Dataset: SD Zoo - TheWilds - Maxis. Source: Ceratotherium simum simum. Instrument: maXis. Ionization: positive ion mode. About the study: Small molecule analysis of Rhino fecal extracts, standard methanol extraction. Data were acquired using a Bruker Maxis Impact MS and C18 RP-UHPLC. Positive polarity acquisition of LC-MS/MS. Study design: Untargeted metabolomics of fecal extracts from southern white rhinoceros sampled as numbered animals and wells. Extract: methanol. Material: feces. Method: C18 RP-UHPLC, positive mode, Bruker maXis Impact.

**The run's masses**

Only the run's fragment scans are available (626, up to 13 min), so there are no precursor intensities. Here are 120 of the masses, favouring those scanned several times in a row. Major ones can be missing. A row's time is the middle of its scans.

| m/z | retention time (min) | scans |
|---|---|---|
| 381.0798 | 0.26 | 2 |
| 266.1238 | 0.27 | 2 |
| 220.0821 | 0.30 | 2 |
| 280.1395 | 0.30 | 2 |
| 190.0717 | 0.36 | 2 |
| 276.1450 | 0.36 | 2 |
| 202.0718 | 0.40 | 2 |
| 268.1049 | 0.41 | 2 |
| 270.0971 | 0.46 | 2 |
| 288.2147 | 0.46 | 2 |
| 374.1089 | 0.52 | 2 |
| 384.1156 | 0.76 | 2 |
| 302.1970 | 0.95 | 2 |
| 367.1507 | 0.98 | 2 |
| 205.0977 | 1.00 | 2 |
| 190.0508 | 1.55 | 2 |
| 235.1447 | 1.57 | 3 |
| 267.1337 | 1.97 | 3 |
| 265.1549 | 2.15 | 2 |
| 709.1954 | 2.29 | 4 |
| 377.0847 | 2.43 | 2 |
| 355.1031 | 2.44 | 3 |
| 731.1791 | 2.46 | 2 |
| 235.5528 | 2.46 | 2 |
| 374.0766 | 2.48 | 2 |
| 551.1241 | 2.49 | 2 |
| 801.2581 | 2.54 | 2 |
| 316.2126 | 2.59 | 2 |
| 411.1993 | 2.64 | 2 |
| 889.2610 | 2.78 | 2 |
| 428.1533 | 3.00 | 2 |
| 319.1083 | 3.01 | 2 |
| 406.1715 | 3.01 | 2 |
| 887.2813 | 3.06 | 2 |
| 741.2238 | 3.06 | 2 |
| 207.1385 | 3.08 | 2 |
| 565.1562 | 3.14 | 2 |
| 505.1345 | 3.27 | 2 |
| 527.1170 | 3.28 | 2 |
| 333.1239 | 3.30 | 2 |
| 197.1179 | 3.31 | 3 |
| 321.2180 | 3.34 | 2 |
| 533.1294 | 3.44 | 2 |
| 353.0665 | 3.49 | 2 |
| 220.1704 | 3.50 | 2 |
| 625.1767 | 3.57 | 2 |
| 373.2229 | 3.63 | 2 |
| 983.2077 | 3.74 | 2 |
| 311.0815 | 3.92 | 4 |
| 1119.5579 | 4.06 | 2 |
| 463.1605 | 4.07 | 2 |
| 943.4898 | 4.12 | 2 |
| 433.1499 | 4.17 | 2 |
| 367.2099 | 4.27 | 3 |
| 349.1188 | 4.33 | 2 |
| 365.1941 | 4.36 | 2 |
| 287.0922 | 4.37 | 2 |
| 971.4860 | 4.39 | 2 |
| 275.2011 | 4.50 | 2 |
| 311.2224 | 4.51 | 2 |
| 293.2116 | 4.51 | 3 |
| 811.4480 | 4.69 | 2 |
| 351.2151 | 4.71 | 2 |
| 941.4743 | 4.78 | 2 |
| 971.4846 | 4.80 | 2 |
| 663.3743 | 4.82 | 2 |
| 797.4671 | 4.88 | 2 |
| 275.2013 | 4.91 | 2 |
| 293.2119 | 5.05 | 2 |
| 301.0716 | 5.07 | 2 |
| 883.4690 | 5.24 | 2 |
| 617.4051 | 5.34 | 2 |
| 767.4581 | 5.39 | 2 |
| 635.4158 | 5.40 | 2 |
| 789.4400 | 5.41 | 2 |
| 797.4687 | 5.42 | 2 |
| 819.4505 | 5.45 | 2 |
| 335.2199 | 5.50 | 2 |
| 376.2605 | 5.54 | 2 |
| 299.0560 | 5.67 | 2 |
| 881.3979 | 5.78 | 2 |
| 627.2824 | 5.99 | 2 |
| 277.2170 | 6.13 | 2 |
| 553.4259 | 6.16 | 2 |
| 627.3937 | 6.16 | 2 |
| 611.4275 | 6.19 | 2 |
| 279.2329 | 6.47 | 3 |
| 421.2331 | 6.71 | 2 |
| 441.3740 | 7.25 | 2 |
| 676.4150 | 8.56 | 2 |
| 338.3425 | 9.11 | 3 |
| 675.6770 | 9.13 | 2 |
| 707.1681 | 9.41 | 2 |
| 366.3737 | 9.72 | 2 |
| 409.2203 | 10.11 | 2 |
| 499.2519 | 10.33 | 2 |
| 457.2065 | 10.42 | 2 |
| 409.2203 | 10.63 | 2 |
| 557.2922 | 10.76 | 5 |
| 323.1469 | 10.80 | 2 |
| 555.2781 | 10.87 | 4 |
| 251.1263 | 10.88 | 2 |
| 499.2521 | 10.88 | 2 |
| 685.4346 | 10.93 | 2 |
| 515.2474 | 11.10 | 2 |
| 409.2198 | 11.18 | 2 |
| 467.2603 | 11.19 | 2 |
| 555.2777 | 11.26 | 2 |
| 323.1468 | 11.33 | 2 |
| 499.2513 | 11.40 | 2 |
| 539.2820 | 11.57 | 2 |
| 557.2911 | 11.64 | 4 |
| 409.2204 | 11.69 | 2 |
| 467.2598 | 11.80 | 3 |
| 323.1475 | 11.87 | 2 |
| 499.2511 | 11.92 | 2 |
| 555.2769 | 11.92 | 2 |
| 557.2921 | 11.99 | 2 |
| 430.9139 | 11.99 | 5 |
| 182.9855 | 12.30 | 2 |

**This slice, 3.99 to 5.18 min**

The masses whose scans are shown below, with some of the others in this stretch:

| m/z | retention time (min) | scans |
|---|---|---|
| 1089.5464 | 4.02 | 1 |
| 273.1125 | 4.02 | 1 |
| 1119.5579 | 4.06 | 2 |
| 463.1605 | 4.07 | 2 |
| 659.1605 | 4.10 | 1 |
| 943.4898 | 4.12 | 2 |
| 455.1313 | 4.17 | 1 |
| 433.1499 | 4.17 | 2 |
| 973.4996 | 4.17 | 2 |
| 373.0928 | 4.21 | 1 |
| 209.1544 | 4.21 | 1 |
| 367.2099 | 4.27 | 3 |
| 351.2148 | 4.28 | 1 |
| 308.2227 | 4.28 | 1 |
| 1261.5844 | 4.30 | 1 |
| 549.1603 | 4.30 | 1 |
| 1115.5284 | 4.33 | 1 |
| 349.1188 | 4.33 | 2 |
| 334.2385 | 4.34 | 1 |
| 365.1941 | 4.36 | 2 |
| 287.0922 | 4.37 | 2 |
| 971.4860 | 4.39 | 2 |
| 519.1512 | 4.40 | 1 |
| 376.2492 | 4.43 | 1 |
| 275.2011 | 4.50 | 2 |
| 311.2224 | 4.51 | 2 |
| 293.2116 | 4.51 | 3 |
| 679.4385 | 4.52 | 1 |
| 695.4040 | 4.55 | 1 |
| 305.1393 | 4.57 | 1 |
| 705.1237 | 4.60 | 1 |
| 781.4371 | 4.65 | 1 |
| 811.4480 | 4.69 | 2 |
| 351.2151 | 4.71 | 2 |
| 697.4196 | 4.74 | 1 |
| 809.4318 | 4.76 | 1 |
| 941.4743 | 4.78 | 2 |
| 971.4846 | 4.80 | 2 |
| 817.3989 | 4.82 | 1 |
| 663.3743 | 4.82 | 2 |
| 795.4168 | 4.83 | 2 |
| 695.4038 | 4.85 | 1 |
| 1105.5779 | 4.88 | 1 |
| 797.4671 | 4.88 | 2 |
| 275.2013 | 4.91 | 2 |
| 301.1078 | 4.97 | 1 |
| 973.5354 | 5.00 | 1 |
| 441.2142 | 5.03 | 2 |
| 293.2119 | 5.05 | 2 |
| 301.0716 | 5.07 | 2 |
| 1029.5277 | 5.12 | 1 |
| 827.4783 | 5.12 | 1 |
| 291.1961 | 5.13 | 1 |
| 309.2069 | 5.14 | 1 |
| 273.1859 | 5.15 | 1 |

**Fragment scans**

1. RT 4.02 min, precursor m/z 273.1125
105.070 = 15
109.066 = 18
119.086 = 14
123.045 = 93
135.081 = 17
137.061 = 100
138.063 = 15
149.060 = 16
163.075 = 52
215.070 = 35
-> The ion is C16H17O4+. Class: Isoflavonoids.
Fragment ions:
215.070 C13H11O3+ (C3H6O lost)
149.060 C9H9O2+ (C7H8O2 lost)
137.061 C8H9O2+ (C8H8O2 lost)
135.081 C9H11O+ (C7H6O3 lost)
123.045 C7H7O2+ (C9H10O2 lost)
119.086 C9H11+ (C7H6O4 lost)
109.066 C7H9O+ (C9H8O3 lost)
105.070 C8H9+ (C8H8O4 lost)

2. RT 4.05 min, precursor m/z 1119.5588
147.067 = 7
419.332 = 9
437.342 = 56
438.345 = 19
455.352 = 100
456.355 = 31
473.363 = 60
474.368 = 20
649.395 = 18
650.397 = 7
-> [M+H]+ of C54H86O24; a weak lead is CC1OC(OC2C(OC3C(OC4CCC5(C)C(CCC6(C)C5CC=C5C7CC(C)(COC8OC(CO)C(O)C(O)C8O)CC(=O)C7(C)CCC56C)C4(C)CO)OC(C(=O)O)C(O)C3O)OC(CO)C(O)C2O)C(O)C(O)C1O or something close to it. Class: Prenol lipids.
Fragment ions:
649.395 C36H57O10+
473.363 C30H49O4+
455.352 C30H47O3+
437.342 C30H45O2+
419.332 C30H43O+
147.067 C6H11O4+
Chance of each structure for C54H86O24 [M+H]+:
0.11 CC1OC(OC2C(OC3C(OC4CCC5(C)C(CCC6(C)C5CC=C5C7CC(C)(COC8OC(CO)C(O)C(O)C8O)CC(=O)C7(C)CCC56C)C4(C)CO)OC(C(=O)O)C(O)C3O)OC(CO)C(O)C2O)C(O)C(O)C1O
0.89 none of these

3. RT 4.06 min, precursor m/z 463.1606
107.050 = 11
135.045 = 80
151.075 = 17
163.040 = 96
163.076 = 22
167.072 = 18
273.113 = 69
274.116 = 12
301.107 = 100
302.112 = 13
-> The ion is C23H27O10+.
Fragment ions:
301.107 C17H17O5+ (C6H10O5 lost)
273.113 C16H17O4+ (C7H10O6 lost)
167.072 C9H11O3+
163.076 C10H11O2+
163.040 C9H7O3+
151.075 C9H11O2+
135.045 C8H7O2+
107.050 C7H7O+

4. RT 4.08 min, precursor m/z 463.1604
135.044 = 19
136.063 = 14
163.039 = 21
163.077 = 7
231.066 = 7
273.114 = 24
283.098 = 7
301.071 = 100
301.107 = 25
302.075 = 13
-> The ion is C23H27O10+. A better scan would help confirm this.

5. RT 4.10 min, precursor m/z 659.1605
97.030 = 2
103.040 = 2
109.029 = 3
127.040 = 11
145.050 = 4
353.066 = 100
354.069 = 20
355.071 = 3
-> [M+H]+ of Rutarensin (C31H30O16); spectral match. COc1cc2cc(Oc3ccc4ccc(=O)oc4c3)c(=O)oc2cc1OC1OC(COC(=O)CC(C)(O)CC(=O)O)C(O)C(O)C1O No standard was run, so an isomer is possible. (Phenylpropanoids and polyketides > Coumarins and derivatives).
Fragment ions:
353.066 C19H13O7+
145.050 C6H9O4+
127.040 C6H7O3+
109.029 C6H5O2+
103.040 C4H7O3+

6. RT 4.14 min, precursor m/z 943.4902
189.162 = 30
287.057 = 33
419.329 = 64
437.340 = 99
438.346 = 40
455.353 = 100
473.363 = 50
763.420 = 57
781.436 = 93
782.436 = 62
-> [M+H]+ of C47H74O19; a weak lead is CC1(C)CC2C3=CCC4C5(C)CCC(OC6OC(C(=O)O)C(O)C(O)C6OC6OCC(O)C(O)C6O)C(C)(CO)C5CCC4(C)C3(C)CCC2(C)C(=O)C1OC1OC(CO)C(O)C(O)C1O or something close to it.

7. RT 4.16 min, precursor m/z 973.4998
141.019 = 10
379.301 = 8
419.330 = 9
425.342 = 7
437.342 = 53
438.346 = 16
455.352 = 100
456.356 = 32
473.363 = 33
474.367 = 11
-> [M+H]+ of C48H76O20; a weak lead is CC1(C)CCC2(C(=O)OC3OC(CO)C(O)C(O)C3O)CCC3(C)C(=CCC4C5(C)CCC(OC6OC(C(=O)O)C(O)C(O)C6OC6OC(CO)C(O)C(O)C6O)C(C)(CO)C5CCC43C)C2C1 or something close to it.
Fragment ions:
473.363 C30H49O4+
455.352 C30H47O3+
437.342 C30H45O2+
425.342 C29H45O2+
379.301 C27H39O+
141.019 C6H5O4+
Chance of each structure for C48H76O20 [M+H]+:
0.18 CC1(C)CCC2(C(=O)OC3OC(CO)C(O)C(O)C3O)CCC3(C)C(=CCC4C5(C)CCC(OC6OC(C(=O)O)C(O)C(O)C6OC6OC(CO)C(O)C(O)C6O)C(C)(CO)C5CCC43C)C2C1
0.82 none of these

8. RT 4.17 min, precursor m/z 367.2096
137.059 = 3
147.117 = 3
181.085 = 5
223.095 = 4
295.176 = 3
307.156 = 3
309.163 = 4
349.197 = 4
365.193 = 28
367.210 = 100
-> Best ion formula, uncertain: C18H32NaO6+. A better scan would help confirm this.

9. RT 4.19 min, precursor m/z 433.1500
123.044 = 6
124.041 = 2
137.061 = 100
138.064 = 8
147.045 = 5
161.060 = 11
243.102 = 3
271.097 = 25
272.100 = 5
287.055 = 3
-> [M+H]+ of C22H24O9; probably Medicocarpin, COc1ccc2c(c1)OC1c3ccc(OC4OC(CO)C(O)C(O)C4O)cc3OCC21 or a near isomer.
Fragment ions:
271.097 C16H15O4+ (C6H10O5 lost)
161.060 C10H9O2+
147.045 C9H7O2+
137.061 C8H9O2+
123.044 C7H7O2+

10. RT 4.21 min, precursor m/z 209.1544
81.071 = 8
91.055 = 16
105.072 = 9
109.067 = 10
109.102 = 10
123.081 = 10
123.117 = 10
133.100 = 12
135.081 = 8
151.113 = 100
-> The ion is C13H21O2+.
Fragment ions:
151.113 C10H15O+ (C3H6O lost)
135.081 C9H11O+ (C4H10O lost)
123.117 C9H15+ (C4H6O2 lost)
123.081 C8H11O+ (C5H10O lost)
109.102 C8H13+ (C5H8O2 lost)
91.055 C7H7+ (C6H14O2 lost)
81.071 C6H9+ (C7H12O2 lost)

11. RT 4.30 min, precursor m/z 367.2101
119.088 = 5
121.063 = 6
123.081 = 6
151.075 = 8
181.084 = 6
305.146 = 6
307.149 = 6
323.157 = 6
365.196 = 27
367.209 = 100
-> Small ions: 123.081 C8H11O+. Candidate ion formulas, none certain: C18H32NaO6+, score 0.09. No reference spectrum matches.

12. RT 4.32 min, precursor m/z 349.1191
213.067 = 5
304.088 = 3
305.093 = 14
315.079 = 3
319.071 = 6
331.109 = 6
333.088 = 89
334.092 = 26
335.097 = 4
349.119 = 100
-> Ion C20H17N2O4+, likely [M+H]+ of C20H16N2O4; structure open.
Fragment ions:
349.119 C20H17N2O4+ precursor
333.088 C19H13N2O4+ (CH4 lost)
331.109 C20H15N2O3+ (H2O lost)
305.093 C18H13N2O3+ (C2H4O lost)
213.067 C12H9N2O2+ (C8H8O2 lost)

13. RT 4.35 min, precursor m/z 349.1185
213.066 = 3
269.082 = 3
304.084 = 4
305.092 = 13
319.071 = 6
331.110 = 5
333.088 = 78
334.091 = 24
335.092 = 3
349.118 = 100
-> Ion C20H17N2O4+, likely [M+H]+ of C20H16N2O4; structure open.
Fragment ions:
349.118 C20H17N2O4+ precursor
333.088 C19H13N2O4+ (CH4 lost)
331.110 C20H15N2O3+ (H2O lost)
213.066 C12H9N2O2+ (C8H8O2 lost)

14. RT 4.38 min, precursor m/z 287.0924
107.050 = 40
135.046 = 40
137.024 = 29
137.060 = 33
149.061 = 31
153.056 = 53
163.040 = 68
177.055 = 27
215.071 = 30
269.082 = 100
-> [M+H]+ of C16H14O5; a weak lead is Vestitone, COc1ccc(C2COc3cc(O)ccc3C2=O)c(O)c1 or something close to it.
Fragment ions:
269.082 C16H13O4+ (H2O lost)
215.071 C13H11O3+ (C3H4O2 lost)
177.055 C10H9O3+ (C6H6O2 lost)
163.040 C9H7O3+ (C7H8O2 lost)
153.056 C8H9O3+ (C8H6O2 lost)
149.061 C9H9O2+ (C7H6O3 lost)
137.060 C8H9O2+ (C8H6O3 lost)
137.024 C7H5O3+ (C9H10O2 lost)
107.050 C7H7O+ (C9H8O4 lost)
Chance of each structure for C16H14O5 [M+H]+:
0.41 Vestitone, COc1ccc(C2COc3cc(O)ccc3C2=O)c(O)c1
0.06 6alpha-Hydroxymedicarpin, COc1ccc2c(c1)OC1c3ccc(O)cc3OCC21O
0.53 none of these

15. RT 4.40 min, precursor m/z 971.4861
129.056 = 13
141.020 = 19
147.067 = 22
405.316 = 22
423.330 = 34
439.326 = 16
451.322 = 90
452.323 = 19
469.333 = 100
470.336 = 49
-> [M+H]+ of C48H74O20; a weak lead is CC1OC(OC2C(OC3C(OC4CCC5(C)C(CCC6(C)C5CC=C5C7CC(C)(C(=O)O)CC(=O)C7(C)CCC56C)C4(C)CO)OC(C(=O)O)C(O)C3O)OC(CO)C(O)C2O)C(O)C(O)C1O or something close to it.
Fragment ions:
469.333 C30H45O4+
451.322 C30H43O3+
439.326 C29H43O3+
423.330 C29H43O2+
405.316 C29H41O+
147.067 C6H11O4+
141.020 C6H5O4+
129.056 C6H9O3+

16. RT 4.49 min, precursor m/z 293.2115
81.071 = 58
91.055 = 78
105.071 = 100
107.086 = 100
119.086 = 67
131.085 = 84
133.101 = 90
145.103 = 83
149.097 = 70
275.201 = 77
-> The ion is C18H29O3+.
Fragment ions:
275.201 C18H27O2+ (H2O lost)
149.097 C10H13O+ (C8H16O2 lost)
145.103 C11H13+ (C7H16O3 lost)
133.101 C10H13+ (C8H16O3 lost)
119.086 C9H11+ (C9H18O3 lost)
107.086 C8H11+ (C10H18O3 lost)
105.071 C8H9+ (C10H20O3 lost)
91.055 C7H7+
81.071 C6H9+

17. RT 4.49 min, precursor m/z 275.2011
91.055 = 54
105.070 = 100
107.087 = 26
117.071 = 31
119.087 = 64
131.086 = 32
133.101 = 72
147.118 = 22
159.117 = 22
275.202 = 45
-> The ion is C18H27O2+. Class: Fatty Acyls. Possibly formed in the source.
Fragment ions:
275.202 C18H27O2+ precursor
147.118 C11H15+ (C7H12O2 lost)
133.101 C10H13+ (C8H14O2 lost)
131.086 C10H11+ (C8H16O2 lost)
119.087 C9H11+ (C9H16O2 lost)
117.071 C9H9+ (C9H18O2 lost)
105.070 C8H9+ (C10H18O2 lost)
91.055 C7H7+ (C11H20O2 lost)

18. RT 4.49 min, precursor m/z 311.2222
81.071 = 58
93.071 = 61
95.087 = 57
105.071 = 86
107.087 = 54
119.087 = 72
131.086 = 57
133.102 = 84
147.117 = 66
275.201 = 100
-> The ion is C18H31O4+.
Fragment ions:
275.201 C18H27O2+ (2 H2O lost)
147.117 C11H15+ (C7H16O4 lost)
133.102 C10H13+ (C8H18O4 lost)
131.086 C10H11+
119.087 C9H11+ (C9H20O4 lost)
107.087 C8H11+
105.071 C8H9+
95.087 C7H11+
93.071 C7H9+
81.071 C6H9+

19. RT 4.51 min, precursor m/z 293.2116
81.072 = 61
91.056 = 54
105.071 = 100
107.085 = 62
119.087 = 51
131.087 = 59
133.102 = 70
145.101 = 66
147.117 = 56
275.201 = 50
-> The ion is C18H29O3+.
Fragment ions:
275.201 C18H27O2+ (H2O lost)
147.117 C11H15+ (C7H14O3 lost)
145.101 C11H13+ (C7H16O3 lost)
133.102 C10H13+ (C8H16O3 lost)
131.087 C10H11+ (C8H18O3 lost)
119.087 C9H11+ (C9H18O3 lost)
105.071 C8H9+ (C10H20O3 lost)
91.056 C7H7+

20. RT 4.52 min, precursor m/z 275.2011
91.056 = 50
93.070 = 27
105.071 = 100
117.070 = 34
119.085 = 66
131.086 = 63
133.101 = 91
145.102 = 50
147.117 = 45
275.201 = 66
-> The ion is C18H27O2+. Class: Fatty Acyls. Possibly formed in the source.
Fragment ions:
275.201 C18H27O2+ precursor
145.102 C11H13+ (C7H14O2 lost)
133.101 C10H13+ (C8H14O2 lost)
131.086 C10H11+ (C8H16O2 lost)
119.085 C9H11+ (C9H16O2 lost)
117.070 C9H9+ (C9H18O2 lost)
105.071 C8H9+ (C10H18O2 lost)
93.070 C7H9+ (C11H18O2 lost)
91.056 C7H7+ (C11H20O2 lost)

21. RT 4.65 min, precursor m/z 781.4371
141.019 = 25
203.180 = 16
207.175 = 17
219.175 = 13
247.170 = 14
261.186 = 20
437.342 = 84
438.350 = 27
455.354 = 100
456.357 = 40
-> Ion C41H65O14+, likely [M+H]+ of C41H64O14; structure open.
Fragment ions:
455.354 C30H47O3+
438.350 C30H46O2+•
437.342 C30H45O2+
261.186 C17H25O2+
247.170 C16H23O2+
219.175 C15H23O+
207.175 C14H23O+
203.180 C15H23+
141.019 C6H5O4+

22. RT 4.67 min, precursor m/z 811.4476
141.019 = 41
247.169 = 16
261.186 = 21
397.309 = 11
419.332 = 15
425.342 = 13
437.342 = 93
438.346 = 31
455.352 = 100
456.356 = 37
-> Ion C42H67O15+, likely [M+H]+ of C42H66O15; structure open.
Fragment ions:
455.352 C30H47O3+
437.342 C30H45O2+
425.342 C29H45O2+
419.332 C30H43O+
261.186 C17H25O2+
247.169 C16H23O2+
141.019 C6H5O4+
Chance of each structure for C42H66O15 [M+H]+:
0.12 Azukisaponin III, CC1(C(=O)O)CCC2(C)CCC3(C)C(=CCC4C5(C)CCC(OC6OC(C(=O)O)C(O)C(O)C6OC6OC(CO)C(O)C(O)C6O)C(C)(CO)C5CCC43C)C2C1
0.88 none of these

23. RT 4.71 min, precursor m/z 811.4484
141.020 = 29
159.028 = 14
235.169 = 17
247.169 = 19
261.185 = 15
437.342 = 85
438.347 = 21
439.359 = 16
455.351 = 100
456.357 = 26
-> Best ion formula, uncertain: C42H67O15+. A better scan would help confirm this.

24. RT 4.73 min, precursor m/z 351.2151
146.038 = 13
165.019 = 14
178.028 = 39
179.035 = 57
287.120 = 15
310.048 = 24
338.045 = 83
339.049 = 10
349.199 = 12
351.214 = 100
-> Best ion formula, uncertain: C18H32NaO5+. The call may need more than this one scan.

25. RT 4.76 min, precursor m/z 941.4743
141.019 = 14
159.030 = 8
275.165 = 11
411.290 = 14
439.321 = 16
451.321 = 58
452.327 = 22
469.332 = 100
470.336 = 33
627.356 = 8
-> Ion C47H73O19+, likely [M+H]+ of C47H72O19; structure open.
Fragment ions:
627.356 C36H51O9+
469.332 C30H45O4+
451.321 C30H43O3+
439.321 C29H43O3+
411.290 C27H39O3+
275.165 C17H23O3+
159.030 C6H7O5+
141.019 C6H5O4+
Chance of each structure for C47H72O19 [M+H]+:
0.13 Melilotussaponin O2, CC1OC(OC2C(OC3C(OC4CCC5(C)C(CCC6(C)C5CC=C5C7CC(C)(C(=O)O)CC(=O)C7(C)CCC56C)C4(C)CO)OC(C(=O)O)C(O)C3O)OCC(O)C2O)C(O)C(O)C1O
0.87 none of these

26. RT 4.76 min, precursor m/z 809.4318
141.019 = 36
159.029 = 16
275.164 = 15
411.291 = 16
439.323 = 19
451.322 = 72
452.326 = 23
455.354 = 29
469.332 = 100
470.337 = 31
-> Ion C42H65O15+, likely [M+H]+ of C42H64O15; structure open.
Fragment ions:
469.332 C30H45O4+
455.354 C30H47O3+
451.322 C30H43O3+
439.323 C29H43O3+
411.291 C27H39O3+
275.164 C17H23O3+
159.029 C6H7O5+
141.019 C6H5O4+

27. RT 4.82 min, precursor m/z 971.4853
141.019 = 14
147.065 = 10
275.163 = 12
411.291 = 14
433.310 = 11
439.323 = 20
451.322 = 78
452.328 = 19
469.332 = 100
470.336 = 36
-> [M+H]+ of C48H74O20; a weak lead is CC1OC(OC2C(OC3C(OC4CCC5(C)C(CCC6(C)C5CC=C5C7CC(C)(C(=O)O)CC(=O)C7(C)CCC56C)C4(C)CO)OC(C(=O)O)C(O)C3O)OC(CO)C(O)C2O)C(O)C(O)C1O or something close to it. Class: Prenol lipids.
Fragment ions:
469.332 C30H45O4+
451.322 C30H43O3+
439.323 C29H43O3+
433.310 C30H41O2+
411.291 C27H39O3+
147.065 C6H11O4+
141.019 C6H5O4+

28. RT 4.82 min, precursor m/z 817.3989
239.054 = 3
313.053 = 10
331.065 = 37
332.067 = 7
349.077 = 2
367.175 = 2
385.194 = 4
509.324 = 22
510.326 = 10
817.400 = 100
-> Ion C41H62NaO15+, likely [M+Na]+ of C41H62O15; structure open.
Fragment ions:
817.400 C41H62NaO15+ precursor
509.324 C30H46NaO5+
367.175 C17H28NaO7+
331.065 C11H16NaO10+
239.054 C9H12NaO6+
Chance of each structure for C41H62O15 [M+Na]+:
0.07 CC1(C(=O)O)CCC2(C)CCC3(C)C(=CC(=O)C4C5(C)CCC(OC6OC(C(=O)O)C(O)C(O)C6OC6OCC(O)C(O)C6O)C(C)(CO)C5CCC43C)C2C1
0.07 Cloversaponin V, CC1(C(=O)O)CC(=O)C2(C)CCC3(C)C(=CCC4C5(C)CCC(OC6OC(C(=O)O)C(O)C(O)C6OC6OCC(O)C(O)C6O)C(C)(CO)C5CCC43C)C2C1
0.86 none of these

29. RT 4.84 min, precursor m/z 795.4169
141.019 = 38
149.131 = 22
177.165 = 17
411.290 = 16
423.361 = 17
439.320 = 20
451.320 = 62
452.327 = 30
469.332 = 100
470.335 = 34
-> Comes out with scan 28, and together they fit one molecule, C41H62O15, as [M+Na]+ there and [M+H]+ here. The ion is then C41H63O15+.
Fragment ions:
469.332 C30H45O4+
411.290 C27H39O3+
177.165 C13H21+
141.019 C6H5O4+
Chance of each structure for C41H62O15 [M+H]+:
0.18 Cloversaponin V, CC1(C(=O)O)CC(=O)C2(C)CCC3(C)C(=CCC4C5(C)CCC(OC6OC(C(=O)O)C(O)C(O)C6OC6OCC(O)C(O)C6O)C(C)(CO)C5CCC43C)C2C1
0.82 none of these

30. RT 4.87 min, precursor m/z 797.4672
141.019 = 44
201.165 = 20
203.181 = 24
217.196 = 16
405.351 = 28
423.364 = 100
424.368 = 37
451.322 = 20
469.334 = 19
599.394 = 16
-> [M+H]+ of C42H68O14; a weak lead is Soyasaponin III, CC1(C)CC(O)C2(C)CCC3(C)C(=CCC4C5(C)CCC(OC6OC(C(=O)O)C(O)C(O)C6OC6OC(CO)C(O)C(O)C6O)C(C)(CO)C5CCC43C)C2C1 or something close to it. Class: Prenol lipids.
Fragment ions:
469.334 C30H45O4+
451.322 C30H43O3+
423.364 C30H47O+
217.196 C16H25+
203.181 C15H23+
201.165 C15H21+
141.019 C6H5O4+

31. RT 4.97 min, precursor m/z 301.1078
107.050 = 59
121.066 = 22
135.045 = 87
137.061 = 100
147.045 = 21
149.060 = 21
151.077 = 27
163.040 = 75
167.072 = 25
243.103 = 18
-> Ion C17H17O5+, likely [M+H]+ of C17H16O5; structure open.
Fragment ions:
243.103 C15H15O3+ (C2H2O2 lost)
167.072 C9H11O3+ (C8H6O2 lost)
163.040 C9H7O3+ (C8H10O2 lost)
151.077 C9H11O2+ (C8H6O3 lost)
149.060 C9H9O2+ (C8H8O3 lost)
147.045 C9H7O2+ (C8H10O3 lost)
137.061 C8H9O2+ (C9H8O3 lost)
135.045 C8H7O2+ (C9H10O3 lost)
121.066 C8H9O+ (C9H8O4 lost)
107.050 C7H7O+ (C10H10O4 lost)
Chance of each structure for C17H16O5 [M+H]+:
0.11 COc1ccc(C2COc3cc(O)ccc3C2=O)c(OC)c1
0.89 none of these

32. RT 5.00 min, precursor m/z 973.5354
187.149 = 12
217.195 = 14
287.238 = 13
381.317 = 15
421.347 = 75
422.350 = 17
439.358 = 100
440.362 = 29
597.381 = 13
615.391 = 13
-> Ion C49H81O19+, likely [M+H]+ of C49H80O19; structure open. Class: Organooxygen compounds.
Fragment ions:
615.391 C36H55O8+
597.381 C36H53O7+
439.358 C30H47O2+
421.347 C30H45O+
381.317 C27H41O+
287.238 C20H31O+
217.195 C16H25+
187.149 C14H19+

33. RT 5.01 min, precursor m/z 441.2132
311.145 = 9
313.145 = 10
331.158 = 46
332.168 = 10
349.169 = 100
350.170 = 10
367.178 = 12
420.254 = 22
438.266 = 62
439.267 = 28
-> No confident formula. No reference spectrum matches.

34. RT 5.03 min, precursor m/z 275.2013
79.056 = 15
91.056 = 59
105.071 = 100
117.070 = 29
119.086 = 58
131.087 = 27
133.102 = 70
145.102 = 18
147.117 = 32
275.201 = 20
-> The ion is C18H27O2+.
Fragment ions:
275.201 C18H27O2+ precursor
147.117 C11H15+ (C7H12O2 lost)
145.102 C11H13+ (C7H14O2 lost)
133.102 C10H13+ (C8H14O2 lost)
131.087 C10H11+ (C8H16O2 lost)
119.086 C9H11+ (C9H16O2 lost)
117.070 C9H9+ (C9H18O2 lost)
105.071 C8H9+ (C10H18O2 lost)
91.056 C7H7+ (C11H20O2 lost)
79.056 C6H7+ (C12H20O2 lost)

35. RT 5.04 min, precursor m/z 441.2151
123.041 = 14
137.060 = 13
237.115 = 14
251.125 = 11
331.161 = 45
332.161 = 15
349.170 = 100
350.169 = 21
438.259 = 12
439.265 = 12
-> No confident formula. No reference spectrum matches.

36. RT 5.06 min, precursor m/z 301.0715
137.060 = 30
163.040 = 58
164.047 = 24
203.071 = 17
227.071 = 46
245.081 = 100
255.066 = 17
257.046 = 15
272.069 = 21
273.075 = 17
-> The ion is C16H13O6+.
Fragment ions:
272.069 C15H12O5+•
257.046 C14H9O5+ (C2H4O lost)
255.066 C15H11O4+ (CH2O2 lost)
245.081 C14H13O4+ (C2O2 lost)
227.071 C14H11O3+ (C2H2O3 lost)
203.071 C12H11O3+ (C4H2O3 lost)
163.040 C9H7O3+ (C7H6O3 lost)
137.060 C8H9O2+ (C8H4O4 lost)

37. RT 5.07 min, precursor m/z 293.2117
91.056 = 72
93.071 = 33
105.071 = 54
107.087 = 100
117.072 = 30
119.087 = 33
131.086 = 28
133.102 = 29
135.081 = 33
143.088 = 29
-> Ion C18H29O3+, likely [M+H]+ of C18H28O3; structure open.
Fragment ions:
135.081 C9H11O+ (C9H18O2 lost)
133.102 C10H13+ (C8H16O3 lost)
131.086 C10H11+ (C8H18O3 lost)
119.087 C9H11+ (C9H18O3 lost)
107.087 C8H11+ (C10H18O3 lost)
105.071 C8H9+ (C10H20O3 lost)
93.071 C7H9+
91.056 C7H7+

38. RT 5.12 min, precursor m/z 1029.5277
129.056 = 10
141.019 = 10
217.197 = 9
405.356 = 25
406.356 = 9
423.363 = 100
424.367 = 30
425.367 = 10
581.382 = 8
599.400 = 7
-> [M+H]+ of C51H80O21: Pisumsaponin I, CC1OC(OC2C(OC3C(OC4CCC5(C)C(CCC6(C)C5CC=C5C7CC(C)(C)CC(OC(=O)CC(=O)O)C7(C)CCC56C)C4(C)CO)OC(C(=O)O)C(O)C3O)OC(CO)C(O)C2O)C(O)C(O)C1O, or an isomer much like it. Class: Prenol lipids.
Fragment ions:
599.400 C36H55O7+
423.363 C30H47O+
405.356 C30H45+
217.197 C16H25+
141.019 C6H5O4+
129.056 C6H9O3+

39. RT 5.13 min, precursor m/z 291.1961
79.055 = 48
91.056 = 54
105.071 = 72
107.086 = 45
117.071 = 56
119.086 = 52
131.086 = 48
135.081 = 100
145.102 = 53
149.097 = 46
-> The ion is C18H27O3+.
Fragment ions:
149.097 C10H13O+ (C8H14O2 lost)
145.102 C11H13+ (C7H14O3 lost)
135.081 C9H11O+ (C9H16O2 lost)
131.086 C10H11+ (C8H16O3 lost)
119.086 C9H11+ (C9H16O3 lost)
117.071 C9H9+ (C9H18O3 lost)
107.086 C8H11+ (C10H16O3 lost)
105.071 C8H9+ (C10H18O3 lost)
79.055 C6H7+

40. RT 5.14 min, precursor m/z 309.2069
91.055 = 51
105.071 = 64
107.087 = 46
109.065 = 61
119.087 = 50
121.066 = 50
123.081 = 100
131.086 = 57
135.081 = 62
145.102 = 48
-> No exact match. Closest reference: FA 18:4+1O, CCC=CCC1C(=O)C=CC1CCCCCCCC(=O)O ([M+H-H2O]+ 275.2006), shifted by +34.0055 (+H2O2). That gives C18H29O4+. The link is tentative.
Fragment ions:
145.102 C11H13+ (C7H16O4 lost)
135.081 C9H11O+ (C9H18O3 lost)
131.086 C10H11+ (C8H18O4 lost)
123.081 C8H11O+ (C10H18O3 lost)
121.066 C8H9O+ (C10H20O3 lost)
119.087 C9H11+ (C9H18O4 lost)
109.065 C7H9O+
107.087 C8H11+
105.071 C8H9+
91.055 C7H7+

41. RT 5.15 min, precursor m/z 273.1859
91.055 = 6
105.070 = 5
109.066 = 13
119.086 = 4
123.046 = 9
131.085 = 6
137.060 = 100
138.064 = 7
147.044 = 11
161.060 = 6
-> Best ion formula, uncertain: C18H25O2+.
Fragment ions:
161.060 C10H9O2+ (C8H16 lost)
147.044 C9H7O2+ (C9H18 lost)
137.060 C8H9O2+ (C10H16 lost)
123.046 C7H7O2+ (C11H18 lost)
119.086 C9H11+ (C9H14O2 lost)
109.066 C7H9O+ (C11H16O lost)
105.070 C8H9+ (C10H16O2 lost)
91.055 C7H7+ (C11H18O2 lost)
Chance of each structure for C18H24O2 [M+H]+:
0.20 6-(3,7-dimethylocta-2,6-dienoxy)-2,3-dihydro-1-benzofuran, CC(C)=CCCC(C)=CCOc1ccc2c(c1)OCC2
0.09 [(2Z)-3,7-dimethylocta-2,6-dienyl] 4-methylbenzoate, CC(C)=CCCC(C)=CCOC(=O)c1ccc(C)cc1
0.04 C=C1CCC(C2CCCc3cc(O)c(OC)cc32)C1C
0.67 none of these

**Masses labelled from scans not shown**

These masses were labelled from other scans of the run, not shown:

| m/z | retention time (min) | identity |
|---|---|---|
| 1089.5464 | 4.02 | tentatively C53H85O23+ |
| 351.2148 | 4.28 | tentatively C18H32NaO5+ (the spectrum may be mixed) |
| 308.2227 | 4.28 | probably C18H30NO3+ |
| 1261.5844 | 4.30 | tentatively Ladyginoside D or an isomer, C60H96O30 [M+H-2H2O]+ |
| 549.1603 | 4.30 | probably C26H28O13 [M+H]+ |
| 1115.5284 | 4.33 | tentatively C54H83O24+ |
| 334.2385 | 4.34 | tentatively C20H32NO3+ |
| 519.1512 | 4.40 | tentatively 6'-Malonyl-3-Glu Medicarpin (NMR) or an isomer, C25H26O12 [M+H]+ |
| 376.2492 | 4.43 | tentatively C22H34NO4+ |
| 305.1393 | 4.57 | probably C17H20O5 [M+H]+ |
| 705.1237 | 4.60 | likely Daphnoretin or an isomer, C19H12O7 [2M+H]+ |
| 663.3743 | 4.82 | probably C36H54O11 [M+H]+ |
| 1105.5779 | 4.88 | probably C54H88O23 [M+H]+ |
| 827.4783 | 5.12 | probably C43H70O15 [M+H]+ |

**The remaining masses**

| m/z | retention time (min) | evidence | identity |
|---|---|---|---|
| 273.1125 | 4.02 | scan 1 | C16H17O4+ |
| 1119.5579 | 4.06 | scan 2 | tentatively CC1OC(OC2C(OC3C(OC4CCC5(C)C(CCC6(C)C5CC=C5C7CC(C)(COC8OC(CO)C(O)C(O)C8O)CC(=O)C7(C)CCC56C)C4(C)CO)OC(C(=O)O)C(O)C3O)OC(CO)C(O)C2O)C(O)C(O)C1O or an isomer, C54H86O24 [M+H]+ |
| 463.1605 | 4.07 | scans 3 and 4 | C23H27O10+ |
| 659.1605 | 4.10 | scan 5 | putatively Rutarensin or an isomer, C31H30O16 [M+H]+ |
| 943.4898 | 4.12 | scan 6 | tentatively CC1(C)CC2C3=CCC4C5(C)CCC(OC6OC(C(=O)O)C(O)C(O)C6OC6OCC(O)C(O)C6O)C(C)(CO)C5CCC4(C)C3(C)CCC2(C)C(=O)C1OC1OC(CO)C(O)C(O)C1O or an isomer, C47H74O19 [M+H]+ |
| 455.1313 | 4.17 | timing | probably [M+Na]+ of the molecule that gives 433.1499 (likely Medicocarpin or an isomer) |
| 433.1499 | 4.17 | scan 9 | likely Medicocarpin or an isomer, C22H24O9 [M+H]+ |
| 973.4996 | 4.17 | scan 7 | tentatively CC1(C)CCC2(C(=O)OC3OC(CO)C(O)C(O)C3O)CCC3(C)C(=CCC4C5(C)CCC(OC6OC(C(=O)O)C(O)C(O)C6OC6OC(CO)C(O)C(O)C6O)C(C)(CO)C5CCC43C)C2C1 or an isomer, C48H76O20 [M+H]+ |
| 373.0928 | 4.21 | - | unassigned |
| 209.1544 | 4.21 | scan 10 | C13H21O2+ |
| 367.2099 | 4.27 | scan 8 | tentatively C18H32NaO6+ |
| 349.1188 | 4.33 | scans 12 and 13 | probably C20H16N2O4 [M+H]+ |
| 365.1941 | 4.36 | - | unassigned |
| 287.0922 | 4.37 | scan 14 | tentatively Vestitone or an isomer, C16H14O5 [M+H]+ |
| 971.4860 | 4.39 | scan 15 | tentatively CC1OC(OC2C(OC3C(OC4CCC5(C)C(CCC6(C)C5CC=C5C7CC(C)(C(=O)O)CC(=O)C7(C)CCC56C)C4(C)CO)OC(C(=O)O)C(O)C3O)OC(CO)C(O)C2O)C(O)C(O)C1O or an isomer, C48H74O20 [M+H]+ |
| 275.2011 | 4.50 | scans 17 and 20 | C18H27O2+ |
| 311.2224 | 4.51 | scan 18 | C18H31O4+ |
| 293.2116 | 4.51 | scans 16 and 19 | C18H29O3+ |
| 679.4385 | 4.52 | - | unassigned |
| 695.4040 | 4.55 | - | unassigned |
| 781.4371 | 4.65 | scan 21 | probably C41H64O14 [M+H]+ |
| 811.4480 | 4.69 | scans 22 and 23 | probably C42H66O15 [M+H]+ |
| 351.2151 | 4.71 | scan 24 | tentatively C18H32NaO5+ |
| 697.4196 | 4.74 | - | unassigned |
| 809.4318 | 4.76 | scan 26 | probably C42H64O15 [M+H]+ |
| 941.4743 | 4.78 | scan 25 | probably C47H72O19 [M+H]+ |
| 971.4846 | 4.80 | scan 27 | tentatively CC1OC(OC2C(OC3C(OC4CCC5(C)C(CCC6(C)C5CC=C5C7CC(C)(C(=O)O)CC(=O)C7(C)CCC56C)C4(C)CO)OC(C(=O)O)C(O)C3O)OC(CO)C(O)C2O)C(O)C(O)C1O or an isomer, C48H74O20 [M+H]+ |
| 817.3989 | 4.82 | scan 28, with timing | probably [M+Na]+ of the molecule that gives 795.4168 (C41H62O15) |
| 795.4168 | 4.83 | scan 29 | probably C41H62O15 [M+H]+ |
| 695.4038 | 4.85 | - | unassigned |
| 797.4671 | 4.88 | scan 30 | tentatively Soyasaponin III or an isomer, C42H68O14 [M+H]+ |
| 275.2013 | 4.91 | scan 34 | C18H27O2+ |
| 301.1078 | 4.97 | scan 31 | probably C17H16O5 [M+H]+ |
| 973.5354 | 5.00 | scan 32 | probably C49H80O19 [M+H]+ |
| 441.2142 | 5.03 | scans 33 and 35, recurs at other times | unassigned (perhaps background, or a peak's tail) |
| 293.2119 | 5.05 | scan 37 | probably C18H28O3 [M+H]+ |
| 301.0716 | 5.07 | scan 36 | C16H13O6+ |
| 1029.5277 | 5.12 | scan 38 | Pisumsaponin I or an isomer, C51H80O21 [M+H]+ |
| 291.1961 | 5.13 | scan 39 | C18H27O3+ |
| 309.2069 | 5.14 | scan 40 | C18H29O4+ |
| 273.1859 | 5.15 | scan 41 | tentatively C18H25O2+ |

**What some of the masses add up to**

- At 4.17 min, 2 masses probably come from one molecule, likely Medicocarpin or an isomer (C22H24O9): 433.1499 [M+H]+ and 455.1313 [M+Na]+.
- At 4.83 min, 2 masses probably come from one molecule, C41H62O15: 795.4168 [M+H]+ and 817.3989 [M+Na]+.